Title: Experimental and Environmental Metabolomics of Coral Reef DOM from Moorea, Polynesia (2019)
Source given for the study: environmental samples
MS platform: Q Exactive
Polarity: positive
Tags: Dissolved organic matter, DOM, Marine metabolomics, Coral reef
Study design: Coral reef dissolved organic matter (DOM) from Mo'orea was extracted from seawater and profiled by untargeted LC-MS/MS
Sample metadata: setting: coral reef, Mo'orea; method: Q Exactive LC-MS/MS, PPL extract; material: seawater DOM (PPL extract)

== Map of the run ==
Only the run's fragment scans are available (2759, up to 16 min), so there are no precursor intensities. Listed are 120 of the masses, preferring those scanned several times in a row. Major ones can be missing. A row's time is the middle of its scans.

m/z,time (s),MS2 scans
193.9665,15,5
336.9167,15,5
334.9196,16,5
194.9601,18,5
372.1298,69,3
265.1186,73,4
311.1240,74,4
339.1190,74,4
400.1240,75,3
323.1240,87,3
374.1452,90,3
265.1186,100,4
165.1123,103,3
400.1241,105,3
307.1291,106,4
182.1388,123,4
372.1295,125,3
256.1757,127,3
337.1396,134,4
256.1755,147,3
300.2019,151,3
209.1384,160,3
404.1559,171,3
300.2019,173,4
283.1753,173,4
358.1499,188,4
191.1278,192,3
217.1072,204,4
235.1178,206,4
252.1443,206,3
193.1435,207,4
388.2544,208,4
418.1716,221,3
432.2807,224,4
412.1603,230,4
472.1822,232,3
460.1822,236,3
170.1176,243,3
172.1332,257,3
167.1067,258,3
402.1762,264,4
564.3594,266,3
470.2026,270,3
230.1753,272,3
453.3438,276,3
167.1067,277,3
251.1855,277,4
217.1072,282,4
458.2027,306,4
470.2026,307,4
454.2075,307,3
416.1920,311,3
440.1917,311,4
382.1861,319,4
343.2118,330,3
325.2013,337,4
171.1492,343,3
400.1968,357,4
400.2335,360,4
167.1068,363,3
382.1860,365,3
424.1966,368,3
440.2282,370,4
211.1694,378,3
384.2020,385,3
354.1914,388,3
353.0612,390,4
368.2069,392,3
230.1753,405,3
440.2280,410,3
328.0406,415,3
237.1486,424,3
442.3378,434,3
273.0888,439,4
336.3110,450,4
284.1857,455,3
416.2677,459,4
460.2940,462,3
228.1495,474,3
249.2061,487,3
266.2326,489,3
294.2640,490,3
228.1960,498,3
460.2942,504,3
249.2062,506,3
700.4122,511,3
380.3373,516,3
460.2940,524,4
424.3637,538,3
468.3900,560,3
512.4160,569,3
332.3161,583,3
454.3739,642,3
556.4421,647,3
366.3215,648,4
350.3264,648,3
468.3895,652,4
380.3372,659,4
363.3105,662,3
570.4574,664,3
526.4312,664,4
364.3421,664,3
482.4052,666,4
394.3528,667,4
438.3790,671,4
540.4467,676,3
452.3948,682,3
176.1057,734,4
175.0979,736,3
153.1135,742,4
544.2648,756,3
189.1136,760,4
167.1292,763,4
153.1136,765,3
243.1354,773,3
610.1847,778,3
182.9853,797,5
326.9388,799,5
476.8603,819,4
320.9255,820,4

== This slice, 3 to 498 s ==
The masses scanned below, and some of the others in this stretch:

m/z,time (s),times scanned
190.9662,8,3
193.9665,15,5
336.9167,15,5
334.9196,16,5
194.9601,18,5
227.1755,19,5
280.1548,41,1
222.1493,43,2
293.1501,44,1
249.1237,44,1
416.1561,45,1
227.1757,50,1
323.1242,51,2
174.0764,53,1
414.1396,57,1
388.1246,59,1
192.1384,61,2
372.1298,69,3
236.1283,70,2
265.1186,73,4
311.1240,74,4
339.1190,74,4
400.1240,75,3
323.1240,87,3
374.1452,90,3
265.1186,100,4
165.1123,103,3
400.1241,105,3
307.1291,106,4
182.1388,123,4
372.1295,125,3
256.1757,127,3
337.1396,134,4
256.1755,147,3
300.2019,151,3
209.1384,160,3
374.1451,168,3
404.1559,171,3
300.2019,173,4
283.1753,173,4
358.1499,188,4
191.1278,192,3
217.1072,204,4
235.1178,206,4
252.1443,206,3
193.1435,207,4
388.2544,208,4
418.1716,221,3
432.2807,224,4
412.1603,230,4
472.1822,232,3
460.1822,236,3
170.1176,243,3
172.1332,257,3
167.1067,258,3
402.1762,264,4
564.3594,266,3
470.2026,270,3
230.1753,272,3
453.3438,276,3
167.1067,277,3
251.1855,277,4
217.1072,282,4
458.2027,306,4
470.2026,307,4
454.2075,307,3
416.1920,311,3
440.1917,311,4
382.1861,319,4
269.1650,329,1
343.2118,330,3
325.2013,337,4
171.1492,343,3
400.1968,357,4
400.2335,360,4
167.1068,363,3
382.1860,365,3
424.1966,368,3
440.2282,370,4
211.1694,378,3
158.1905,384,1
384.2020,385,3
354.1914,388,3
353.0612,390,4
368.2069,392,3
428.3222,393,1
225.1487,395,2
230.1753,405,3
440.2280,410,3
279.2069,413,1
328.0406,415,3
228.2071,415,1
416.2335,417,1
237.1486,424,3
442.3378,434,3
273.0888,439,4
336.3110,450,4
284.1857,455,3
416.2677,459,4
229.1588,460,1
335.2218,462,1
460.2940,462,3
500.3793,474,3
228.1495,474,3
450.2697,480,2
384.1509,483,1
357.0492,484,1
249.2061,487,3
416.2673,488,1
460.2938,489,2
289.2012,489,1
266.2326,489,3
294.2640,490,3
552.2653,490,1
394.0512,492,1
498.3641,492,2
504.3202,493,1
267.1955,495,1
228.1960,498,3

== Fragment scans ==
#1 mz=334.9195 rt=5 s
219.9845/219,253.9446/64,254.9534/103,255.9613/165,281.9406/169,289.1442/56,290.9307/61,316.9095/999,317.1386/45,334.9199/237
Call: C13H7Cl4O2+; most likely C13H6Cl4O2 as [M+H]+. No structure assigned. Confidence 0.97. Likely class: Benzene and substituted derivatives.
Peak formulas, by exact mass: m/z 219.9845 C12H6Cl2+•; m/z 254.9534 C12H6Cl3+ loss of CHClO2; m/z 255.9613 C12H7Cl3+•; m/z 281.9406 C13H5Cl3O+•; m/z 290.9307 C12H7Cl4+ loss of CO2; m/z 316.9095 C13H5Cl4O+ loss of H2O; m/z 334.9199 precursor

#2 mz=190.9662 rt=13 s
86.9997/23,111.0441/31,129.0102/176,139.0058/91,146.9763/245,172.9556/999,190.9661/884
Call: C7H5Cl2O2+; most likely C7H4Cl2O2 as [M+H]+. No structure assigned. Confidence 0.99. Likely class: Benzene and substituted derivatives.
Ranked candidates for C7H4Cl2O2 [M+H]+: 2,4-Dichlorobenzoic acid, O=C(O)c1ccc(Cl)cc1Cl (0.30); 2,6-dichlorobenzoic acid, O=C(O)c1c(Cl)cccc1Cl (0.10); 2,5-dichlorobenzoic acid, O=C(O)c1cc(Cl)ccc1Cl (0.09); 3,4-dichlorobenzoic acid, O=C(O)c1ccc(Cl)c(Cl)c1 (0.05); 2,3-dichlorobenzoic acid, O=C(O)c1cccc(Cl)c1Cl (0.05); not listed (0.41)
Peak formulas, by exact mass: m/z 146.9763 C6H5Cl2+ loss of CO2; m/z 172.9556 C7H3Cl2O+ loss of H2O; m/z 190.9661 precursor

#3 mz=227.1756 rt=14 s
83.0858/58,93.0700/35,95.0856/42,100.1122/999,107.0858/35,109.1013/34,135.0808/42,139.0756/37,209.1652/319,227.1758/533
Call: The ion is C12H23N2O2+. Confidence 1.00.
Peak formulas, by exact mass: m/z 83.0858 C6H11+; m/z 95.0856 C7H11+; m/z 100.1122 C6H14N+; m/z 135.0808 C9H11O+; m/z 209.1652 C12H21N2O+ loss of H2O; m/z 227.1758 precursor

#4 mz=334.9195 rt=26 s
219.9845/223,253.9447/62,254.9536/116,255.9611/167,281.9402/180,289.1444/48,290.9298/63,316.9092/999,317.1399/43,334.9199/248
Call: C13H7Cl4O2+; most likely C13H6Cl4O2 as [M+H]+. No structure assigned. Confidence 0.97. Likely class: Benzene and substituted derivatives.
Peak formulas, by exact mass: m/z 219.9845 C12H6Cl2+•; m/z 254.9536 C12H6Cl3+ loss of CHClO2; m/z 255.9611 C12H7Cl3+•; m/z 281.9402 C13H5Cl3O+•; m/z 290.9298 C12H7Cl4+ loss of CO2; m/z 316.9092 C13H5Cl4O+ loss of H2O; m/z 334.9199 precursor

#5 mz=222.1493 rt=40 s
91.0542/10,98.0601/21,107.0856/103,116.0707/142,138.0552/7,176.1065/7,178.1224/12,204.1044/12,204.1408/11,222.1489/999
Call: The ion is C13H20NO2+. Confidence 0.99.
Peak formulas, by exact mass: m/z 91.0542 C7H7+; m/z 98.0601 C5H8NO+; m/z 107.0856 C8H11+; m/z 116.0707 C5H10NO2+; m/z 138.0552 C7H8NO2+ loss of C6H12; m/z 176.1065 C11H14NO+ loss of C2H6O; m/z 178.1224 C11H16NO+ loss of C2H4O; m/z 222.1489 precursor

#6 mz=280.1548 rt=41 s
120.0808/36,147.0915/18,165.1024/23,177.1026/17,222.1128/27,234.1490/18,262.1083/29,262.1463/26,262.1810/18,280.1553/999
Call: The ion is C15H22NO4+. Confidence 0.94.
Peak formulas, by exact mass: m/z 120.0808 C8H10N+; m/z 222.1128 C12H16NO3+ loss of C3H6O; m/z 234.1490 C14H20NO2+ loss of CH2O2; m/z 280.1553 precursor

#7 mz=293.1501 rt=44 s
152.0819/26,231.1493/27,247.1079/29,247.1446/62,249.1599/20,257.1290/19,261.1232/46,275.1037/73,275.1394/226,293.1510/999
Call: The ion is C15H21N2O4+. Confidence 1.00.
Peak formulas, by exact mass: m/z 231.1493 C14H19N2O+ loss of CH2O3; m/z 247.1079 C13H15N2O3+ loss of C2H6O; m/z 247.1446 C14H19N2O2+ loss of CH2O2; m/z 249.1599 C14H21N2O2+ loss of CO2; m/z 257.1290 C15H17N2O2+ loss of 2 H2O; m/z 261.1232 C14H17N2O3+ loss of CH4O; m/z 275.1394 C15H19N2O3+ loss of H2O; m/z 293.1510 precursor

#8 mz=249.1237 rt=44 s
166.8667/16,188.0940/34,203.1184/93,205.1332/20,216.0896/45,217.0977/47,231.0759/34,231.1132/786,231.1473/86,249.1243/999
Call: The ion is C13H17N2O3+. Confidence 1.00.
Peak formulas, by exact mass: m/z 203.1184 C12H15N2O+ loss of CH2O2; m/z 217.0977 C12H13N2O2+ loss of CH4O; m/z 231.1132 C13H15N2O2+ loss of H2O; m/z 249.1243 precursor

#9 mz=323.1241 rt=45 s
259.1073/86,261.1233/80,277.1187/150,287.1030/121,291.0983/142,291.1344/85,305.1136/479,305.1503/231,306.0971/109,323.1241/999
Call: The ion is C15H19N2O6+. Confidence 0.99.
Peak formulas, by exact mass: m/z 259.1073 C14H15N2O3+ loss of CH2O2 + H2O; m/z 261.1233 C14H17N2O3+ loss of CH2O3; m/z 277.1187 C14H17N2O4+ loss of CH2O2; m/z 287.1030 C15H15N2O4+ loss of 2 H2O; m/z 291.0983 C14H15N2O5+ loss of CH4O; m/z 305.1136 C15H17N2O5+ loss of H2O; m/z 306.0971 C15H16NO6+ loss of NH3; m/z 323.1241 precursor

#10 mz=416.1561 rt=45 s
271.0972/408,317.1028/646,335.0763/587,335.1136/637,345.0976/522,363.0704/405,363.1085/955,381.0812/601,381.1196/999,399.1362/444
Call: C18H26NO10+; most likely C18H22O10 as [M+NH4]+. No structure assigned. Confidence 0.99.
Peak formulas, by exact mass: m/z 271.0972 C16H15O4+; m/z 317.1028 C17H17O6+; m/z 335.0763 C16H15O8+; m/z 335.1136 C17H19O7+; m/z 345.0976 C18H17O7+; m/z 363.1085 C18H19O8+ loss of 2 H2O + NH3; m/z 381.1196 C18H21O9+ loss of H2O + NH3

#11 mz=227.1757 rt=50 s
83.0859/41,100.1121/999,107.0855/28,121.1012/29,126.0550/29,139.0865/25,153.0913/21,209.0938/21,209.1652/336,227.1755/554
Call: The ion is C12H23N2O2+. Confidence 1.00.
Peak formulas, by exact mass: m/z 83.0859 C6H11+; m/z 100.1121 C6H14N+; m/z 209.1652 C12H21N2O+ loss of H2O; m/z 227.1755 precursor

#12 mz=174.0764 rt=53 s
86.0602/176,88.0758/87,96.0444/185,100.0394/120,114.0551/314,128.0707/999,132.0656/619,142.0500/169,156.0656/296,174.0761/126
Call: C7H12NO4+; most likely C7H11NO4 as [M+H]+. No structure assigned. Confidence 0.99. Likely class: Carboxylic acids and derivatives.
Peak formulas, by exact mass: m/z 86.0602 C4H8NO+ loss of C3H4O3; m/z 88.0758 C4H10NO+ loss of C3H2O3; m/z 96.0444 C5H6NO+ loss of C2H6O3; m/z 100.0394 C4H6NO2+ loss of C3H6O2; m/z 114.0551 C5H8NO2+ loss of C2H4O2; m/z 128.0707 C6H10NO2+ loss of CH2O2; m/z 132.0656 C5H10NO3+ loss of C2H2O; m/z 142.0500 C6H8NO3+ loss of CH4O; m/z 156.0656 C7H10NO3+ loss of H2O; m/z 174.0761 precursor

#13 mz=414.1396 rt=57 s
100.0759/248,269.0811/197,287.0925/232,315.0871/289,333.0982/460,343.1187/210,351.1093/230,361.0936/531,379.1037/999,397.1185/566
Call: The ion is C18H24NO10+. Confidence 1.00.
Peak formulas, by exact mass: m/z 269.0811 C16H13O4+; m/z 287.0925 C16H15O5+; m/z 315.0871 C17H15O6+; m/z 333.0982 C17H17O7+; m/z 379.1037 C18H19O9+ loss of H2O + NH3

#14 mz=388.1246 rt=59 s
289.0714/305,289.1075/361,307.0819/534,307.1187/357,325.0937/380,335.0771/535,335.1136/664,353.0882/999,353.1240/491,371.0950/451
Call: C16H22NO10+; most likely C16H18O10 as [M+NH4]+. No structure assigned. Confidence 0.91.
Peak formulas, by exact mass: m/z 289.0714 C15H13O6+; m/z 307.0819 C15H15O7+; m/z 335.0771 C16H15O8+ loss of 2 H2O + NH3; m/z 353.0882 C16H17O9+ loss of H2O + NH3

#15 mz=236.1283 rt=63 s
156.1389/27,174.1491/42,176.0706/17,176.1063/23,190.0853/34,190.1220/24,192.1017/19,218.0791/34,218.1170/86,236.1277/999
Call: The ion is C13H18NO3+. Confidence 0.97.
Peak formulas, by exact mass: m/z 176.0706 C10H10NO2+ loss of C3H8O; m/z 176.1063 C11H14NO+ loss of C2H4O2; m/z 190.1220 C12H16NO+ loss of CH2O2; m/z 192.1017 C11H14NO2+ loss of C2H4O; m/z 218.1170 C13H16NO2+ loss of H2O; m/z 236.1277 precursor

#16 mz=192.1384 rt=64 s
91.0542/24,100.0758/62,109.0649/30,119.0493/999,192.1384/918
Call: The ion is C12H18NO+. Confidence 1.00. Likely class: Benzene and substituted derivatives.
Peak formulas, by exact mass: m/z 100.0758 C5H10NO+ loss of C7H8; m/z 119.0493 C8H7O+ loss of C4H11N; m/z 192.1384 precursor

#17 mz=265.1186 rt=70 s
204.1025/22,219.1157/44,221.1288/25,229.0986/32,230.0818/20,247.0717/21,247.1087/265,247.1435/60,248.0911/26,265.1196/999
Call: The ion is C13H17N2O4+. Confidence 1.00.
Peak formulas, by exact mass: m/z 204.1025 C12H14NO2+ loss of CH3NO2; m/z 221.1288 C12H17N2O2+ loss of CO2; m/z 230.0818 C13H12NO3+ loss of H2O + NH3; m/z 247.1087 C13H15N2O3+ loss of H2O; m/z 248.0911 C13H14NO4+ loss of NH3; m/z 265.1196 precursor

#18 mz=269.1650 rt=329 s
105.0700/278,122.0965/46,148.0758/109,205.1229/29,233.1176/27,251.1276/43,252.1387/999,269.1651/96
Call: Tentatively 2-(2-aminoethyl)-N-(2-phenylethyl)benzamide, NCCc1ccccc1C(=O)NCCc1ccccc1 or a related isomer (C17H20N2O, [M+H]+). Confidence 0.50.
Ranked candidates for C17H20N2O [M+H]+: 2-(2-aminoethyl)-N-(2-phenylethyl)benzamide, NCCc1ccccc1C(=O)NCCc1ccccc1 (0.32); 2-[2-(aminomethyl)phenyl]-N-(2-phenylethyl)acetamide, NCc1ccccc1CC(=O)NCCc1ccccc1 (0.04); not listed (0.64)
Peak formulas, by exact mass: m/z 105.0700 C8H9+; m/z 122.0965 C8H12N+; m/z 148.0758 C9H10NO+; m/z 252.1387 C17H18NO+ loss of NH3; m/z 269.1651 precursor

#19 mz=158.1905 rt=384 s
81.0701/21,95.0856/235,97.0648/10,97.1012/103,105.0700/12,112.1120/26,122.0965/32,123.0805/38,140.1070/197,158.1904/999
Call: Unassigned.

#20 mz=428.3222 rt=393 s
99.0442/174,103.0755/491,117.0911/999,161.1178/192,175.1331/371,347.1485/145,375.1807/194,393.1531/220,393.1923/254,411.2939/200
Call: C20H46NO8+; most likely C20H42O8 as [M+NH4]+. No structure assigned. Confidence 0.96.
Peak formulas, by exact mass: m/z 99.0442 C5H7O2+; m/z 103.0755 C5H11O2+; m/z 117.0911 C6H13O2+; m/z 161.1178 C8H17O3+; m/z 175.1331 C9H19O3+

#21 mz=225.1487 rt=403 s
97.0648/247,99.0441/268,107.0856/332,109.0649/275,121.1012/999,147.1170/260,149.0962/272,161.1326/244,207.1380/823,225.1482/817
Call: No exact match. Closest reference: Walleminone, C=C1CC(O)C(O)C(C)C(=O)CC2C1CC2(C)C ([M+H]+ 253.1798), shifted by -28.0313 (-C2H4). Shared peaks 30, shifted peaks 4. Likely C13H20O3, observed as [M+H]+. Treat the relationship as a lead only.
Peak formulas, by exact mass: m/z 97.0648 C6H9O+; m/z 99.0441 C5H7O2+; m/z 107.0856 C8H11+; m/z 109.0649 C7H9O+; m/z 121.1012 C9H13+; m/z 147.1170 C11H15+ loss of C2H6O3; m/z 149.0962 C10H13O+ loss of C3H8O2; m/z 161.1326 C12H17+ loss of CH2O2 + H2O; m/z 207.1380 C13H19O2+ loss of H2O; m/z 225.1482 precursor

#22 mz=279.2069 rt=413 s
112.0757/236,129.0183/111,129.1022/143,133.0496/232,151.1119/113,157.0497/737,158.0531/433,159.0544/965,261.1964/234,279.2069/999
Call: Losses from the precursor: H2O to 261.1964. Low-mass fragments fit 151.1119 C10H15O+, 129.1022 C6H13N2O+, 112.0757 C6H10NO+.

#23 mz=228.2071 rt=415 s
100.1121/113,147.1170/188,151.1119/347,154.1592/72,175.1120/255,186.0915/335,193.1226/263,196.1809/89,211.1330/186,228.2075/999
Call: Losses from the precursor: CH4O to 196.1809. Low-mass fragments fit 154.1592 C10H20N+, 100.1121 C6H14N+.

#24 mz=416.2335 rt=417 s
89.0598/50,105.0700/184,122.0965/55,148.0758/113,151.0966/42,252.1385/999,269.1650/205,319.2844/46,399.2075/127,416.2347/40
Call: The ion is C26H30N3O2+. Confidence 0.99. Likely class: Benzene and substituted derivatives.
Peak formulas, by exact mass: m/z 105.0700 C8H9+; m/z 122.0965 C8H12N+; m/z 148.0758 C9H10NO+; m/z 252.1385 C17H18NO+; m/z 269.1650 C17H21N2O+; m/z 399.2075 C26H27N2O2+ loss of NH3; m/z 416.2347 precursor

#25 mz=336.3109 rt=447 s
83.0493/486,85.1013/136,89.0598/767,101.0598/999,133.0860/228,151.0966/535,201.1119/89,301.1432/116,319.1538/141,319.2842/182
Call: Likely Triethylene Glycol Monododecyl Ether, CCCCCCCCCCCCOCCOCCOCCO or a close isomer (C18H38O4, [M+NH4]+). Confidence 0.74. Likely class: Organooxygen compounds.
Ranked candidates for C18H38O4 [M+NH4]+: Triethylene Glycol Monododecyl Ether, CCCCCCCCCCCCOCCOCCOCCO (0.43); not listed (0.57)
Peak formulas, by exact mass: m/z 83.0493 C5H7O+; m/z 85.1013 C6H13+; m/z 101.0598 C5H9O2+; m/z 151.0966 C6H15O4+; m/z 319.2842 C18H39O4+ loss of NH3

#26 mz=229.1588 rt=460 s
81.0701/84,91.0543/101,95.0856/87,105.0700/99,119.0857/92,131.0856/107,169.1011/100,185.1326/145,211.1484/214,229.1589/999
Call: The ion is C16H21O+. May be an in-source fragment. Confidence 1.00.
Peak formulas, by exact mass: m/z 81.0701 C6H9+; m/z 91.0543 C7H7+; m/z 95.0856 C7H11+; m/z 105.0700 C8H9+; m/z 119.0857 C9H11+; m/z 131.0856 C10H11+ loss of C6H10O; m/z 169.1011 C13H13+ loss of C3H8O; m/z 185.1326 C14H17+ loss of C2H4O; m/z 211.1484 C16H19+ loss of H2O; m/z 229.1589 precursor

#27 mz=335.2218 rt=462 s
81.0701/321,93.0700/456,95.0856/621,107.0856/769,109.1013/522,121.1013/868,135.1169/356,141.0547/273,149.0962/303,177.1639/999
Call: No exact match. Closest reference: FA 18:3;O ([M+H-H2O]+ 277.2162), shifted by +58.0055 (+C2H2O2). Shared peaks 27, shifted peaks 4. That gives C20H31O4+. The link is tentative.
Peak formulas, by exact mass: m/z 81.0701 C6H9+; m/z 93.0700 C7H9+; m/z 95.0856 C7H11+; m/z 107.0856 C8H11+; m/z 109.1013 C8H13+; m/z 121.1013 C9H13+; m/z 135.1169 C10H15+; m/z 149.0962 C10H13O+; m/z 177.1639 C13H21+

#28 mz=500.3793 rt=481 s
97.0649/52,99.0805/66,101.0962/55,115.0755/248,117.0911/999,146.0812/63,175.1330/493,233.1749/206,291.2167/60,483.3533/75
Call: [M+NH4]+ of C24H50O9, probably PPG (8), CC(O)COC(C)COC(C)COC(C)COC(C)COC(C)COC(C)COC(C)CO. Confidence 0.76.
Ranked candidates for C24H50O9 [M+NH4]+: PPG (8), CC(O)COC(C)COC(C)COC(C)COC(C)COC(C)COC(C)COC(C)CO (0.76); OCCCOCCCOCCCOCCCOCCCOCCCOCCCOCCCO (0.05); CC(O)COC(C)COC(C)COC(C)COCC(C)OCC(C)OCC(C)OCC(C)O (0.04); not listed (0.15)
Peak formulas, by exact mass: m/z 97.0649 C6H9O+; m/z 99.0805 C6H11O+; m/z 101.0962 C6H13O+; m/z 115.0755 C6H11O2+; m/z 117.0911 C6H13O2+; m/z 175.1330 C9H19O3+; m/z 233.1749 C12H25O4+; m/z 483.3533 C24H51O9+ loss of NH3

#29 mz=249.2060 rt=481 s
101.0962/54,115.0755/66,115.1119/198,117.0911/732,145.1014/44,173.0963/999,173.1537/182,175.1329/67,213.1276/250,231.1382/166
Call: C13H29O4+; most likely C13H28O4 as [M+H]+. No structure assigned. Much of the strong signal is not assigned to this ion.

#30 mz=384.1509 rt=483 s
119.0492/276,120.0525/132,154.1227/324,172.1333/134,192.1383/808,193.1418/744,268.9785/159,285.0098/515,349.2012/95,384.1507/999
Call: Reads as siloxane background ion. This scan alone may not settle the call. Confidence 0.93.

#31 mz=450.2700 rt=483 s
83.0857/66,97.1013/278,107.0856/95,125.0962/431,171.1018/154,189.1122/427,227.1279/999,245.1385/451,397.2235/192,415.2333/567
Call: Tentative composition C21H40NO9+.
Peak formulas, by exact mass: m/z 83.0857 C6H11+; m/z 97.1013 C7H13+; m/z 107.0856 C8H11+; m/z 125.0962 C8H13O+; m/z 171.1018 C9H15O3+; m/z 189.1122 C9H17O4+; m/z 227.1279 C12H19O4+; m/z 245.1385 C12H21O5+; m/z 397.2235 C21H33O7+ loss of 2 H2O + NH3; m/z 415.2333 C21H35O8+ loss of H2O + NH3

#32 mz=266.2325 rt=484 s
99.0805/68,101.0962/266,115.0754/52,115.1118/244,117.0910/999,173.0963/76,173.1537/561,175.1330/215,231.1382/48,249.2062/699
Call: Appears at about the same time as scan 29, and the two masses fit one molecule, C13H28O4, as [M+H]+ there and [M+NH4]+ here. Tentatively Tri(propylene glycol) butyl ether, CCCCOCC(C)OCC(C)OCC(C)O (C13H28O4, [M+NH4]+). Confidence 0.68. Likely class: Organooxygen compounds.
Ranked candidates for C13H28O4 [M+NH4]+: Tri(propylene glycol) butyl ether, CCCCOCC(C)OCC(C)OCC(C)O (0.68); 3-[3-(3-butoxypropoxy)propoxy]propan-1-ol, CCCCOCCCOCCCOCCCO (0.08); not listed (0.24)
Peak formulas, by exact mass: m/z 99.0805 C6H11O+; m/z 101.0962 C6H13O+; m/z 115.0754 C6H11O2+; m/z 115.1118 C7H15O+; m/z 117.0910 C6H13O2+; m/z 173.1537 C10H21O2+; m/z 249.2062 C13H29O4+ loss of NH3

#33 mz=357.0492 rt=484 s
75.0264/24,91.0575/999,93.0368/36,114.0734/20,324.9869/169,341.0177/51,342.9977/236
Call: Candidate ion formulas, none certain: C15H18ClN2O2S2+, score 0.13.

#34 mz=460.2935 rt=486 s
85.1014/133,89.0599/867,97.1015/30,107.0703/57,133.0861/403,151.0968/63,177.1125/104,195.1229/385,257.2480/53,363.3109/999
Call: Likely CCCCCCCCCCCCOCCOCCOCCOCCOS(=O)(=O)O or a close isomer (C20H42O8S, [M+NH4]+). Confidence 0.75. Likely class: Organic sulfuric acids and derivatives.
Peak formulas, by exact mass: m/z 85.1014 C6H13+; m/z 89.0599 C4H9O2+; m/z 107.0703 C4H11O3+; m/z 133.0861 C6H13O3+; m/z 151.0968 C6H15O4+; m/z 177.1125 C8H17O4+; m/z 195.1229 C8H19O5+; m/z 257.2480 C16H33O2+; m/z 363.3109 C20H43O5+ loss of H3NO3S

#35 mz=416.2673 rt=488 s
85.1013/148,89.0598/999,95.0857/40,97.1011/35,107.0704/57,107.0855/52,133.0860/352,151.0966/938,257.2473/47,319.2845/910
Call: Tentatively 2-[2-(2-dodecoxyethoxy)ethoxy]ethyl hydrogen sulfate, CCCCCCCCCCCCOCCOCCOCCOS(=O)(=O)O or a related isomer (C18H38O7S, [M+NH4]+). Confidence 0.52.
Ranked candidates for C18H38O7S [M+NH4]+: 2-[2-(2-dodecoxyethoxy)ethoxy]ethyl hydrogen sulfate, CCCCCCCCCCCCOCCOCCOCCOS(=O)(=O)O (0.47); not listed (0.53)
Peak formulas, by exact mass: m/z 85.1013 C6H13+; m/z 89.0598 C4H9O2+; m/z 95.0857 C7H11+; m/z 107.0704 C4H11O3+; m/z 107.0855 C8H11+; m/z 133.0860 C6H13O3+; m/z 151.0966 C6H15O4+; m/z 257.2473 C16H33O2+; m/z 319.2845 C18H39O4+ loss of H3NO3S

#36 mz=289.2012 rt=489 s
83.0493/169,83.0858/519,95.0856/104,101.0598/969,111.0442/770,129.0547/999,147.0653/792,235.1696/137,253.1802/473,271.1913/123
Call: Tentatively 6-(9-hydroxynonoxy)-6-oxohexanoic acid, O=C(O)CCCCC(=O)OCCCCCCCCCO or a related isomer (C15H28O5, [M+H]+). Confidence 0.51.
Ranked candidates for C15H28O5 [M+H]+: 6-(9-hydroxynonoxy)-6-oxohexanoic acid, O=C(O)CCCCC(=O)OCCCCCCCCCO (0.37); not listed (0.63)
Peak formulas, by exact mass: m/z 83.0493 C5H7O+; m/z 83.0858 C6H11+; m/z 95.0856 C7H11+; m/z 101.0598 C5H9O2+; m/z 111.0442 C6H7O2+; m/z 129.0547 C6H9O3+; m/z 147.0653 C6H11O4+; m/z 235.1696 C15H23O2+ loss of 3 H2O; m/z 253.1802 C15H25O3+ loss of 2 H2O; m/z 271.1913 C15H27O4+ loss of H2O

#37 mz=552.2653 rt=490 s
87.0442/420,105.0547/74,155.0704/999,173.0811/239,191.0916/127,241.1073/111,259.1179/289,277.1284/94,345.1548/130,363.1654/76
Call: [M+NH4]+ of C24H38O13, probably CC(O)CC(=O)OC(C)CC(=O)OC(C)CC(=O)OC(C)CC(=O)OC(C)CC(=O)OC(C)CC(=O)O. Confidence 0.76. Likely class: Carboxylic acids and derivatives.
Ranked candidates for C24H38O13 [M+NH4]+: CC(O)CC(=O)OC(C)CC(=O)OC(C)CC(=O)OC(C)CC(=O)OC(C)CC(=O)OC(C)CC(=O)O (0.76); not listed (0.24)
Peak formulas, by exact mass: m/z 87.0442 C4H7O2+; m/z 105.0547 C4H9O3+; m/z 155.0704 C8H11O3+; m/z 173.0811 C8H13O4+; m/z 191.0916 C8H15O5+; m/z 241.1073 C12H17O5+; m/z 259.1179 C12H19O6+; m/z 277.1284 C12H21O7+; m/z 345.1548 C16H25O8+; m/z 363.1654 C16H27O9+

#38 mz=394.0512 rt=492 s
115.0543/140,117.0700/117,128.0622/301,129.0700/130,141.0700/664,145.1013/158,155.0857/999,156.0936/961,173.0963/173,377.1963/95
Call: Low-mass fragments fit 155.0857 C12H11+, 145.1013 C11H13+, 141.0700 C11H9+, 129.0700 C10H9+, 117.0700 C9H9+, 115.0543 C9H7+. Candidate ion formulas, none certain: C11H18NNaO11P+, score 0.14; C18H17ClNO5S+, score 0.10.

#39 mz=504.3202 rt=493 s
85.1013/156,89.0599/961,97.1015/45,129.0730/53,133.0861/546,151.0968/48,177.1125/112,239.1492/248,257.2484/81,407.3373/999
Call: Likely C12-alkyl-5-ethoxy-sulfate, CCCCCCCCCCCCOCCOCCOCCOCCOCCOS(=O)(=O)O or a close isomer (C22H46O9S, [M+NH4]+). Confidence 0.73.
Peak formulas, by exact mass: m/z 85.1013 C6H13+; m/z 89.0599 C4H9O2+; m/z 97.1015 C7H13+; m/z 129.0730 C7H13S+; m/z 133.0861 C6H13O3+; m/z 151.0968 C6H15O4+; m/z 177.1125 C8H17O4+; m/z 239.1492 C10H23O6+; m/z 257.2484 C16H33O2+; m/z 407.3373 C22H47O6+ loss of H3NO3S

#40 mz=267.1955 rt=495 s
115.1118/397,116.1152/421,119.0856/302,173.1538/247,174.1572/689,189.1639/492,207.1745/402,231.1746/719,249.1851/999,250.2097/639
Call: C16H27O3+; most likely C16H26O3 as [M+H]+. No structure assigned. Confidence 0.85.
Peak formulas, by exact mass: m/z 115.1118 C7H15O+; m/z 119.0856 C9H11+; m/z 173.1538 C10H21O2+ loss of C6H6O; m/z 189.1639 C14H21+ loss of C2H6O3; m/z 207.1745 C14H23O+ loss of C2H4O2; m/z 231.1746 C16H23O+ loss of 2 H2O; m/z 249.1851 C16H25O2+ loss of H2O

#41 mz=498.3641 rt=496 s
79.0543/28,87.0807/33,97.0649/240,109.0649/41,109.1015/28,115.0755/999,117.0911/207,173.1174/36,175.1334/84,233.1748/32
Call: C24H52NO9+; most likely C24H48O9 as [M+NH4]+. No structure assigned. Confidence 0.89.
Peak formulas, by exact mass: m/z 97.0649 C6H9O+; m/z 109.0649 C7H9O+; m/z 115.0755 C6H11O2+; m/z 117.0911 C6H13O2+; m/z 175.1334 C9H19O3+

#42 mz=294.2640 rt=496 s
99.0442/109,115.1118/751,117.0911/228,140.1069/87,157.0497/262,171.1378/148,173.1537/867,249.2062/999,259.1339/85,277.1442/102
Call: C15H36NO4+; most likely C15H32O4 as [M+NH4]+. No structure assigned. Confidence 0.88.
Ranked candidates for C15H32O4 [M+NH4]+: 1-[2-[2-(2-ethoxypropoxy)propoxy]propoxy]butane, CCCCOCC(C)OCC(C)OCC(C)OCC (0.11); not listed (0.89)
Peak formulas, by exact mass: m/z 99.0442 C5H7O2+; m/z 115.1118 C7H15O+; m/z 117.0911 C6H13O2+; m/z 249.2062 C13H29O4+ loss of C2H7N

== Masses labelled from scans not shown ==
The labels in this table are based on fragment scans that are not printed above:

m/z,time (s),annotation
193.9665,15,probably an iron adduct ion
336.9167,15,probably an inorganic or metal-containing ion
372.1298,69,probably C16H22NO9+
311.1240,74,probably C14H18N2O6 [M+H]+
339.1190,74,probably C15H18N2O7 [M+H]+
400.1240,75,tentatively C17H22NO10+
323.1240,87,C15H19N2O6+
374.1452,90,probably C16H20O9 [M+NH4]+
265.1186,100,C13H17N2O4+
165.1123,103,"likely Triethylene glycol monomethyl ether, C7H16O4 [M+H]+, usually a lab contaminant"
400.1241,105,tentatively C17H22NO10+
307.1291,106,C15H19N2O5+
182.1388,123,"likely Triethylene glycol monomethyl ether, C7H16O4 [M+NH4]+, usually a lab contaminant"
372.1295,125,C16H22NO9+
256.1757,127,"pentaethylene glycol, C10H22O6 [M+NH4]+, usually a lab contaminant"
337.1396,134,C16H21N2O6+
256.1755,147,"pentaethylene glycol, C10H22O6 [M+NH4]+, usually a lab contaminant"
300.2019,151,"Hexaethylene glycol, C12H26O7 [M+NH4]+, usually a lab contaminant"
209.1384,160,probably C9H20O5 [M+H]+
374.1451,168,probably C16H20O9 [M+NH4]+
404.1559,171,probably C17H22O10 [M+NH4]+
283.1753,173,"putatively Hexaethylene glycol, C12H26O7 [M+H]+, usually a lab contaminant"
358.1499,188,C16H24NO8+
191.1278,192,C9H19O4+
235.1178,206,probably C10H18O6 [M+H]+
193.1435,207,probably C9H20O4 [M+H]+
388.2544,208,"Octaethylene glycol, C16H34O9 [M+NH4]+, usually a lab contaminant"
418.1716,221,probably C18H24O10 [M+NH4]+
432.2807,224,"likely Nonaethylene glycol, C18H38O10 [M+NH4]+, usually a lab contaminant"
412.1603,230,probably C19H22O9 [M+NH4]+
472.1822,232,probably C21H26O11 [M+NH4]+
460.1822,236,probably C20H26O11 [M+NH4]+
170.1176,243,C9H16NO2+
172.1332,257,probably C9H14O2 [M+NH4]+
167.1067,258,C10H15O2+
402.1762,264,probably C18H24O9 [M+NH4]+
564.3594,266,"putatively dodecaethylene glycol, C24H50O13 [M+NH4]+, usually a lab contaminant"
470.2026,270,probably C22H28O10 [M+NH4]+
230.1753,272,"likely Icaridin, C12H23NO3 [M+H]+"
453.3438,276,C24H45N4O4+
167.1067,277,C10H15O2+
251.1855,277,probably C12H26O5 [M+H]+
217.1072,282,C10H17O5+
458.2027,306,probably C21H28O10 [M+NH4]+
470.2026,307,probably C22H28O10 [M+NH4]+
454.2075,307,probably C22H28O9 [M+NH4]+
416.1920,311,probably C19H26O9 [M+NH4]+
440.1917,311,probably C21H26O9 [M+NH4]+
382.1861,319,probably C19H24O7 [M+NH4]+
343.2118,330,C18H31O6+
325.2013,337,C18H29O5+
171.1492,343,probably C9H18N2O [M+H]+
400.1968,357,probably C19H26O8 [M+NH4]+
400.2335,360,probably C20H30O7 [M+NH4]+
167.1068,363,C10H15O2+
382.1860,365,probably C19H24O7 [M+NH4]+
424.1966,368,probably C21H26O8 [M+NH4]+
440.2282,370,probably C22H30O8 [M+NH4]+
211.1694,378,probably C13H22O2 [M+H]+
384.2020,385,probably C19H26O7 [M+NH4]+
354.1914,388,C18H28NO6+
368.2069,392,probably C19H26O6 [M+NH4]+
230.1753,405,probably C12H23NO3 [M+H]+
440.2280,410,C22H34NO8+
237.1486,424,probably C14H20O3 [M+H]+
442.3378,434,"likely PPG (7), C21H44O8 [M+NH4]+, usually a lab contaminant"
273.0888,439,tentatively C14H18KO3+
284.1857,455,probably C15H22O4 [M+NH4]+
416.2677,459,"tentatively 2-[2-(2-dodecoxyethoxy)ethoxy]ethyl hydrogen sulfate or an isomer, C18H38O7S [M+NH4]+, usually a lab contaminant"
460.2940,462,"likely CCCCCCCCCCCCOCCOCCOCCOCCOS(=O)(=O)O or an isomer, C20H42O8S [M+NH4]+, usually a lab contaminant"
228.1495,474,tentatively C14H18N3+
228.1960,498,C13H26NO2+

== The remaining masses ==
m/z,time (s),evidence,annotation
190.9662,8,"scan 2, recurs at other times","probably C7H4Cl2O2 [M+H]+ (perhaps background, or a peak's tail)"
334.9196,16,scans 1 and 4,probably C13H6Cl4O2 [M+H]+
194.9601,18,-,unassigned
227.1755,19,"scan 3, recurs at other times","C12H23N2O2+ (perhaps background, or a peak's tail)"
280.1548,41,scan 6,C15H22NO4+
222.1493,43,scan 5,C13H20NO2+
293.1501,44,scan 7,C15H21N2O4+
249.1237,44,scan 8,C13H17N2O3+
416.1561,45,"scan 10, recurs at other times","probably C18H22O10 [M+NH4]+ (perhaps background, or a peak's tail)"
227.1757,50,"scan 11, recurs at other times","C12H23N2O2+ (perhaps background, or a peak's tail)"
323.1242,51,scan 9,C15H19N2O6+
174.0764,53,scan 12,probably C7H11NO4 [M+H]+
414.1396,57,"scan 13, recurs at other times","C18H24NO10+ (perhaps background, or a peak's tail)"
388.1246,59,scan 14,probably C16H18O10 [M+NH4]+
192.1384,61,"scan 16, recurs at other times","C12H18NO+ (perhaps background, or a peak's tail)"
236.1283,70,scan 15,C13H18NO3+
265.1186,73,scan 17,C13H17N2O4+
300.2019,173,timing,"probably [M+NH4]+ of the molecule that gives 283.1753 (putatively Hexaethylene glycol), usually a lab contaminant"
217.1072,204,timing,probably [M+H-H2O]+ of the molecule that gives 235.1178 (C10H18O6)
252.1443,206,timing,probably [M+NH4]+ of the molecule that gives 235.1178 (C10H18O6)
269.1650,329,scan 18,"tentatively 2-(2-aminoethyl)-N-(2-phenylethyl)benzamide or an isomer, C17H20N2O [M+H]+"
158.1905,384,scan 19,unassigned
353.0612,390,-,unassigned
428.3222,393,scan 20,probably C20H42O8 [M+NH4]+
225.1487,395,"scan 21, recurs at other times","probably C13H20O3 [M+H]+ (perhaps background, or a peak's tail)"
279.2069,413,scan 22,unassigned
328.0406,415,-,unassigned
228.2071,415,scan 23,unassigned
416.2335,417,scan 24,C26H30N3O2+
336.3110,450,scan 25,"likely Triethylene Glycol Monododecyl Ether or an isomer, C18H38O4 [M+NH4]+, usually a lab contaminant"
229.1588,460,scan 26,C16H21O+
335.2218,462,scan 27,C20H31O4+
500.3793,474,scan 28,"likely PPG (8), C24H50O9 [M+NH4]+, usually a lab contaminant"
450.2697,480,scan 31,tentatively C21H40NO9+
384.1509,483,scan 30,probably a siloxane background ion
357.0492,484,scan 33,unassigned
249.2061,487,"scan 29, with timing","probably [M+H]+ of the molecule that gives 266.2326 (tentatively Tri(propylene glycol) butyl ether), usually a lab contaminant"
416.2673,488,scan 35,"tentatively 2-[2-(2-dodecoxyethoxy)ethoxy]ethyl hydrogen sulfate or an isomer, C18H38O7S [M+NH4]+, usually a lab contaminant"
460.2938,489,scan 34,"likely CCCCCCCCCCCCOCCOCCOCCOCCOS(=O)(=O)O or an isomer, C20H42O8S [M+NH4]+, usually a lab contaminant"
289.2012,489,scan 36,"tentatively 6-(9-hydroxynonoxy)-6-oxohexanoic acid or an isomer, C15H28O5 [M+H]+, usually a lab contaminant"
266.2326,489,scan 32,"tentatively Tri(propylene glycol) butyl ether, C13H28O4 [M+NH4]+, usually a lab contaminant"
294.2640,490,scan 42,probably C15H32O4 [M+NH4]+
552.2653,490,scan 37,"likely CC(O)CC(=O)OC(C)CC(=O)OC(C)CC(=O)OC(C)CC(=O)OC(C)CC(=O)OC(C)CC(=O)O, C24H38O13 [M+NH4]+, usually a lab contaminant"
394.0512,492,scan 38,unassigned
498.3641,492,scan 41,probably C24H48O9 [M+NH4]+
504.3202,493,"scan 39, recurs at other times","likely C12-alkyl-5-ethoxy-sulfate or an isomer, C22H46O9S [M+NH4]+, usually a lab contaminant (perhaps background, or a peak's tail)"
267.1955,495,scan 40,probably C16H26O3 [M+H]+

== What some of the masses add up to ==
- At 173 s, 2 masses probably come from one molecule, putatively Hexaethylene glycol (C12H26O7), usually a lab contaminant: 283.1753 [M+H]+ and 300.2019 [M+NH4]+.
- At 206 s, 3 masses probably come from one molecule, C10H18O6: 235.1178 [M+H]+, 252.1443 [M+NH4]+ and 217.1072 [M+H-H2O]+.
- At 489 s, 2 masses probably come from one molecule, tentatively Tri(propylene glycol) butyl ether (C13H28O4), usually a lab contaminant: 266.2326 [M+NH4]+ and 249.2061 [M+H]+.